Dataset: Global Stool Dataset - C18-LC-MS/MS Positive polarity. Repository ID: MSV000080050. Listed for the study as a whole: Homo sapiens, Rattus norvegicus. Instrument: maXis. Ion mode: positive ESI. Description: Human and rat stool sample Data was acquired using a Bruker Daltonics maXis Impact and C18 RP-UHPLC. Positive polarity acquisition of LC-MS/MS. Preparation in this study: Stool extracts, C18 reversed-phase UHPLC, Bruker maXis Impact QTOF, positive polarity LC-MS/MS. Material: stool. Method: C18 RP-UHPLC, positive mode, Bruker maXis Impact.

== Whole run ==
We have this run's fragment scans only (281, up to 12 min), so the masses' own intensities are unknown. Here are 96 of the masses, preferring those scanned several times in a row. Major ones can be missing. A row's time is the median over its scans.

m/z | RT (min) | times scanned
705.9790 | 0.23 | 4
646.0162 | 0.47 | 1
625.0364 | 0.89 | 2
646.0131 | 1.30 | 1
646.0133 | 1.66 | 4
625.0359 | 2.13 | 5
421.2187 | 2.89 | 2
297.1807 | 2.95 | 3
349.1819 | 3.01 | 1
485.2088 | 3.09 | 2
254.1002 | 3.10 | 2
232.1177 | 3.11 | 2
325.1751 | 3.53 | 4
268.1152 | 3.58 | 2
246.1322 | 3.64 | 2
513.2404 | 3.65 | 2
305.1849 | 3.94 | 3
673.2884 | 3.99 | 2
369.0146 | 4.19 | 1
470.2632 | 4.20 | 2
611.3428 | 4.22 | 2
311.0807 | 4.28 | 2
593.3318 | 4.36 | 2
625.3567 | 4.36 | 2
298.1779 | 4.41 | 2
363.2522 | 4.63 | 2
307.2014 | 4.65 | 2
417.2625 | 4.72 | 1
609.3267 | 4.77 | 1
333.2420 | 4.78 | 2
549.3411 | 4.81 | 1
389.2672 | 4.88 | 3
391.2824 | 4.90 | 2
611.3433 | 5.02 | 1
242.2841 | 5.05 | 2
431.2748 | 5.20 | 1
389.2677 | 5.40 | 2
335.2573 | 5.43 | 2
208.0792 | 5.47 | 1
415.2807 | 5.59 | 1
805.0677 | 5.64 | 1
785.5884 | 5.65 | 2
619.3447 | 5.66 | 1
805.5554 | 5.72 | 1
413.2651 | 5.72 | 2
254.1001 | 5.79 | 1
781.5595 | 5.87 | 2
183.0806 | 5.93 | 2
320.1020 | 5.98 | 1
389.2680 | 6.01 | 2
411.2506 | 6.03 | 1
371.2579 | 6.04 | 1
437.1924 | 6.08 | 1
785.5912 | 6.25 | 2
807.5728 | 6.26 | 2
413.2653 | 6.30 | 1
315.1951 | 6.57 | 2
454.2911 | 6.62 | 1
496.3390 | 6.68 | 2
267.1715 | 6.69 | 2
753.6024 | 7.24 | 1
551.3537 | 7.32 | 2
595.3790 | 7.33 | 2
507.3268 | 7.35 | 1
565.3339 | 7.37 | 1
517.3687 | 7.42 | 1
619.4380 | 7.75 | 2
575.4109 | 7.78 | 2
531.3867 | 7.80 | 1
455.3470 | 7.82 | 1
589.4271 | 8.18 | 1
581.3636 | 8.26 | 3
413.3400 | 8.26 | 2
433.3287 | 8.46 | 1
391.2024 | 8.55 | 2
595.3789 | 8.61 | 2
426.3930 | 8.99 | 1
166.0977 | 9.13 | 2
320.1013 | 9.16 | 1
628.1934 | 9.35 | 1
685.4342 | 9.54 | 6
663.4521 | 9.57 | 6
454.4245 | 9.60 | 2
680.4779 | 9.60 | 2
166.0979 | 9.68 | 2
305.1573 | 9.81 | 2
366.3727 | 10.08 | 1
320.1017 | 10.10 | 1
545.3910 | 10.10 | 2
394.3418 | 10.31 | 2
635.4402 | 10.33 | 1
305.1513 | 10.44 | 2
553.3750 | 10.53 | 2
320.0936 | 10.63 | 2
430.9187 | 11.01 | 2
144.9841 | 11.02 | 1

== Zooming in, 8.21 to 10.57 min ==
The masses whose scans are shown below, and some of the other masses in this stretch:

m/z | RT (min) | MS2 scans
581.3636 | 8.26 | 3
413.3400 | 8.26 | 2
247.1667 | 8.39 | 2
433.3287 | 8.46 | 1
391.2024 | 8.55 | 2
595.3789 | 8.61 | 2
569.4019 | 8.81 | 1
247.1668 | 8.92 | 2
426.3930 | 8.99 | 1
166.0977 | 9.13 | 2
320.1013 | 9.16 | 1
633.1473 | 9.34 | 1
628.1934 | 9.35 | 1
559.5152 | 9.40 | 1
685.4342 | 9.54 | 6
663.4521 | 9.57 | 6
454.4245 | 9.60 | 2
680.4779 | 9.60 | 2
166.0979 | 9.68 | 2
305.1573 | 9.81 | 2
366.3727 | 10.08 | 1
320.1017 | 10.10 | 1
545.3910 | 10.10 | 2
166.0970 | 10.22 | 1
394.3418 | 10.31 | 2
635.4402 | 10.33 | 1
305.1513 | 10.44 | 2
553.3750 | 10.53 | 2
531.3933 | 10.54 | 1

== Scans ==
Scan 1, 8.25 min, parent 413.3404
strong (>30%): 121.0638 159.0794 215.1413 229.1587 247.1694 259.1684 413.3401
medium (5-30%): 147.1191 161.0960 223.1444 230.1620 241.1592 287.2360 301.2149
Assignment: Best ion formula, uncertain: C28H45O2+. Estimated probability 0.52.
Fragment ions: 121.0638 = C8H9O+; 159.0794 = C11H11O+; 161.0960 = C11H13O+; 215.1413 = C15H19O+; 229.1587 = C16H21O+; 241.1592 = C17H21O+; 247.1694 = C16H23O2+; 259.1684 = C17H23O2+; 287.2360 = C20H31O+; 301.2149 = C20H29O2+; 413.3401 = C28H45O2+ precursor

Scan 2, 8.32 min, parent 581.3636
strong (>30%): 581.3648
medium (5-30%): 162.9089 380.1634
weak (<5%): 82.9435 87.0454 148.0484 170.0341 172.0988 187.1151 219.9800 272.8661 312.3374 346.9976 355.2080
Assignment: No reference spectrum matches. No confident formula. Small ions: 87.0454 C4H7O2+.

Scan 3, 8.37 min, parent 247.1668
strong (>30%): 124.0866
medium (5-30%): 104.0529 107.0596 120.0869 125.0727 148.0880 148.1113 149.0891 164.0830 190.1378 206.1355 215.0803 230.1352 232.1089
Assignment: Best ion formula, uncertain: C12H19N6+. A better scan would help confirm this. Estimated probability 0.83.
Fragment ions: 107.0596 = C6H7N2+; 124.0866 = C6H10N3+; 148.0880 = C8H10N3+ (loss of C4H9N3)

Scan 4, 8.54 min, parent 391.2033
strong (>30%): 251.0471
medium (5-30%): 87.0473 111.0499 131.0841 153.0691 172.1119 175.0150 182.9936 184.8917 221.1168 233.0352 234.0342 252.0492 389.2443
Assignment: [M+H]+ of C22H31O4P; probably Isodecyl diphenyl phosphate, CC(C)CCCCCCCOP(=O)(Oc1ccccc1)Oc1ccccc1 or a near isomer. Estimated probability 0.76. Likely class: Organic phosphoric acids and derivatives.
Possible structures for C22H31O4P [M+H]+ (probability): Isodecyl diphenyl phosphate, CC(C)CCCCCCCOP(=O)(Oc1ccccc1)Oc1ccccc1, p=0.47; decyl diphenyl phosphate, CCCCCCCCCCOP(=O)(Oc1ccccc1)Oc1ccccc1, p=0.09; 3,7-dimethyloctyl diphenyl phosphate, CC(C)CCCC(C)CCOP(=O)(Oc1ccccc1)Oc1ccccc1, p=0.04; not listed, p=0.40
Fragment ions: 131.0841 = C10H11+; 153.0691 = C12H9+; 175.0150 = C6H8O4P+; 233.0352 = C12H10O3P+; 251.0471 = C12H12O4P+

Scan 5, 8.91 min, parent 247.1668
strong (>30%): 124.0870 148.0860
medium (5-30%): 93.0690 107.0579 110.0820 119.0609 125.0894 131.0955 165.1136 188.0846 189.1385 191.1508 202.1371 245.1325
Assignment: The ion is C12H19N6+. A better scan would help confirm this. Estimated probability 0.95.
Fragment ions: 93.0690 = C7H9+; 119.0609 = C7H7N2+; 124.0870 = C6H10N3+; 148.0860 = C8H10N3+ (loss of C4H9N3); 165.1136 = C8H13N4+ (loss of C4H6N2)

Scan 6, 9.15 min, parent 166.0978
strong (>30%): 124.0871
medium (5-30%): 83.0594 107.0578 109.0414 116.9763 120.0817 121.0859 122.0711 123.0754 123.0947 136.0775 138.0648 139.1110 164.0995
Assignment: C8H12N3O+; most likely C8H11N3O as [M+H]+. No structure assigned. Estimated probability 0.80.
Possible structures for C8H11N3O [M+H]+ (probability): CC(=O)Nc1c(N)cccc1N (in silico), p=0.06; CC(=O)Nc1nc(N)ccc1C (in silico), p=0.04; CC(=O)Nc1ccc(C)c(N)n1 (in silico), p=0.03; not listed, p=0.87
Fragment ions: 83.0594 = C4H7N2+ (loss of C4H5NO); 122.0711 = C6H8N3+ (loss of C2H4O); 124.0871 = C6H10N3+ (loss of C2H2O); 138.0648 = C6H8N3O+ (loss of C2H4)

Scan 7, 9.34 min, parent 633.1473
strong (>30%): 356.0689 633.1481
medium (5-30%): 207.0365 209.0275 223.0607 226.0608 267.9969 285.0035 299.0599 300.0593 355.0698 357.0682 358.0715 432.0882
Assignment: Best ion formula, uncertain: C27H30NaO16+. Another ion of the same compound would help confirm this. Estimated probability 0.71.
Fragment ions: 223.0607 = C11H11O5+; 357.0682 = C11H17O13+; 633.1481 = C27H30NaO16+ precursor

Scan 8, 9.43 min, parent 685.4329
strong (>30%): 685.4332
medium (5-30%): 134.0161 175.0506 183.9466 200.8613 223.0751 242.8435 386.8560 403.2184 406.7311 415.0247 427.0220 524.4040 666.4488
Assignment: The ion is C42H63NaO4P+. Another ion of the same compound would help confirm this.

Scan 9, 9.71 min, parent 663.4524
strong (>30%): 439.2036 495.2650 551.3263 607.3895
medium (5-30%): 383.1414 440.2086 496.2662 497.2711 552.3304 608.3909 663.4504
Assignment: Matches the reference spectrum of Tris(2,4-di-tert-butylphenyl)phosphate. Formula C42H63O4P, ion [M+H]+, structure CC(C)(C)c1ccc(OP(=O)(Oc2ccc(C(C)(C)C)cc2C(C)(C)C)Oc2ccc(C(C)(C)C)cc2C(C)(C)C)c(C(C)(C)C)c1. Belongs to Organic phosphoric acids and derivatives.
Fragment ions: 383.1414 = C22H24O4P+; 439.2036 = C26H32O4P+; 495.2650 = C30H40O4P+; 551.3263 = C34H48O4P+; 607.3895 = C38H56O4P+ (loss of C4H8); 663.4504 = C42H64O4P+ precursor

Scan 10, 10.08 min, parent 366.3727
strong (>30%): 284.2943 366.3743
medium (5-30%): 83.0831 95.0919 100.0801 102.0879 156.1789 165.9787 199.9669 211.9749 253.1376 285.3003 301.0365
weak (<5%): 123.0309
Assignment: The ion is C24H48NO+. Estimated probability 0.96.
Fragment ions: 284.2943 = C18H38NO+ (loss of C6H10); 366.3743 = C24H48NO+ precursor

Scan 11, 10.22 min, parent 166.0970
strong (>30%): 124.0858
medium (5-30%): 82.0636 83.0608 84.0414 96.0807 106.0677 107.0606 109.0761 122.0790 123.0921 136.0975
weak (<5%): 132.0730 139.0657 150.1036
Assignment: C8H12N3O+; most likely C8H11N3O as [M+H]+. No structure assigned. Estimated probability 0.93.
Possible structures for C8H11N3O [M+H]+ (probability): CC(=O)Nc1nc(N)ccc1C (in silico), p=0.06; CC(=O)Nc1cc(C)cc(N)n1 (in silico), p=0.05; CC(=O)Nc1ccc(C)c(N)n1 (in silico), p=0.05; not listed, p=0.84
Fragment ions: 83.0608 = C4H7N2+ (loss of C4H5NO); 96.0807 = C6H10N+ (loss of C2H2N2O); 107.0606 = C6H7N2+ (loss of C2H5NO); 109.0761 = C6H9N2+ (loss of C2H3NO); 123.0921 = C7H11N2+ (loss of HNCO); 124.0858 = C6H10N3+ (loss of C2H2O)

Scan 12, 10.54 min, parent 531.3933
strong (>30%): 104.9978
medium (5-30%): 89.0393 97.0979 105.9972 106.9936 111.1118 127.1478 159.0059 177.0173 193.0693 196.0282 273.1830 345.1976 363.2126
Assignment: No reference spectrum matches. No confident formula. Small ions: 127.1478 C9H19+, 89.0393 C7H5+.

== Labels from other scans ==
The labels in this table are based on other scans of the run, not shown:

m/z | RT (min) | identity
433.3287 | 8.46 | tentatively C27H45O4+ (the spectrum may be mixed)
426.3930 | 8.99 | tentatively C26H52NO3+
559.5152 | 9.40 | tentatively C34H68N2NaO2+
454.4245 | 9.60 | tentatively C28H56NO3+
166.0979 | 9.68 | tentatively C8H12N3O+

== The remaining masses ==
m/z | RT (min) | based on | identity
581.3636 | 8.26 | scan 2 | unassigned
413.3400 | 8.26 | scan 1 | tentatively C28H45O2+
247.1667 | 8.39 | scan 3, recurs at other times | tentatively C12H19N6+ (perhaps background, or a peak's tail)
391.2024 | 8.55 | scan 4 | likely Isodecyl diphenyl phosphate or an isomer, C22H31O4P [M+H]+, usually a lab contaminant
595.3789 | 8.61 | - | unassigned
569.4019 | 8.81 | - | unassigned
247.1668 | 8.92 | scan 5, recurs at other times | probably C12H19N6+ (perhaps background, or a peak's tail)
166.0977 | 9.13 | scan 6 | probably C8H11N3O [M+H]+
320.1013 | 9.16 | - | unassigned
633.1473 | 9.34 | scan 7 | tentatively C27H30NaO16+
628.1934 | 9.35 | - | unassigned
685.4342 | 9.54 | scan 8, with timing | probably [M+Na]+ of the molecule that gives 663.4521 (putatively Tris(2,4-di-tert-butylphenyl)phosphate), usually a lab contaminant
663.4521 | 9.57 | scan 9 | putatively Tris(2,4-di-tert-butylphenyl)phosphate, C42H63O4P [M+H]+, usually a lab contaminant
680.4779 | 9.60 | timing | probably [M+NH4]+ of the molecule that gives 663.4521 (putatively Tris(2,4-di-tert-butylphenyl)phosphate), usually a lab contaminant
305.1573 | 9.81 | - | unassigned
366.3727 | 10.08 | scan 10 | C24H48NO+
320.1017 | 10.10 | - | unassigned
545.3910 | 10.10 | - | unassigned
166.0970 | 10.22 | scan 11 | probably C8H11N3O [M+H]+
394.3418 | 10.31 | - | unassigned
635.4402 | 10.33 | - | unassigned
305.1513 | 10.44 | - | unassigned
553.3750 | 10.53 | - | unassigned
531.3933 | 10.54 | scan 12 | unassigned

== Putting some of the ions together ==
- At 9.57 min, 3 masses probably come from one molecule, putatively Tris(2,4-di-tert-butylphenyl)phosphate (C42H63O4P), usually a lab contaminant: 663.4521 [M+H]+, 685.4342 [M+Na]+ and 680.4779 [M+NH4]+.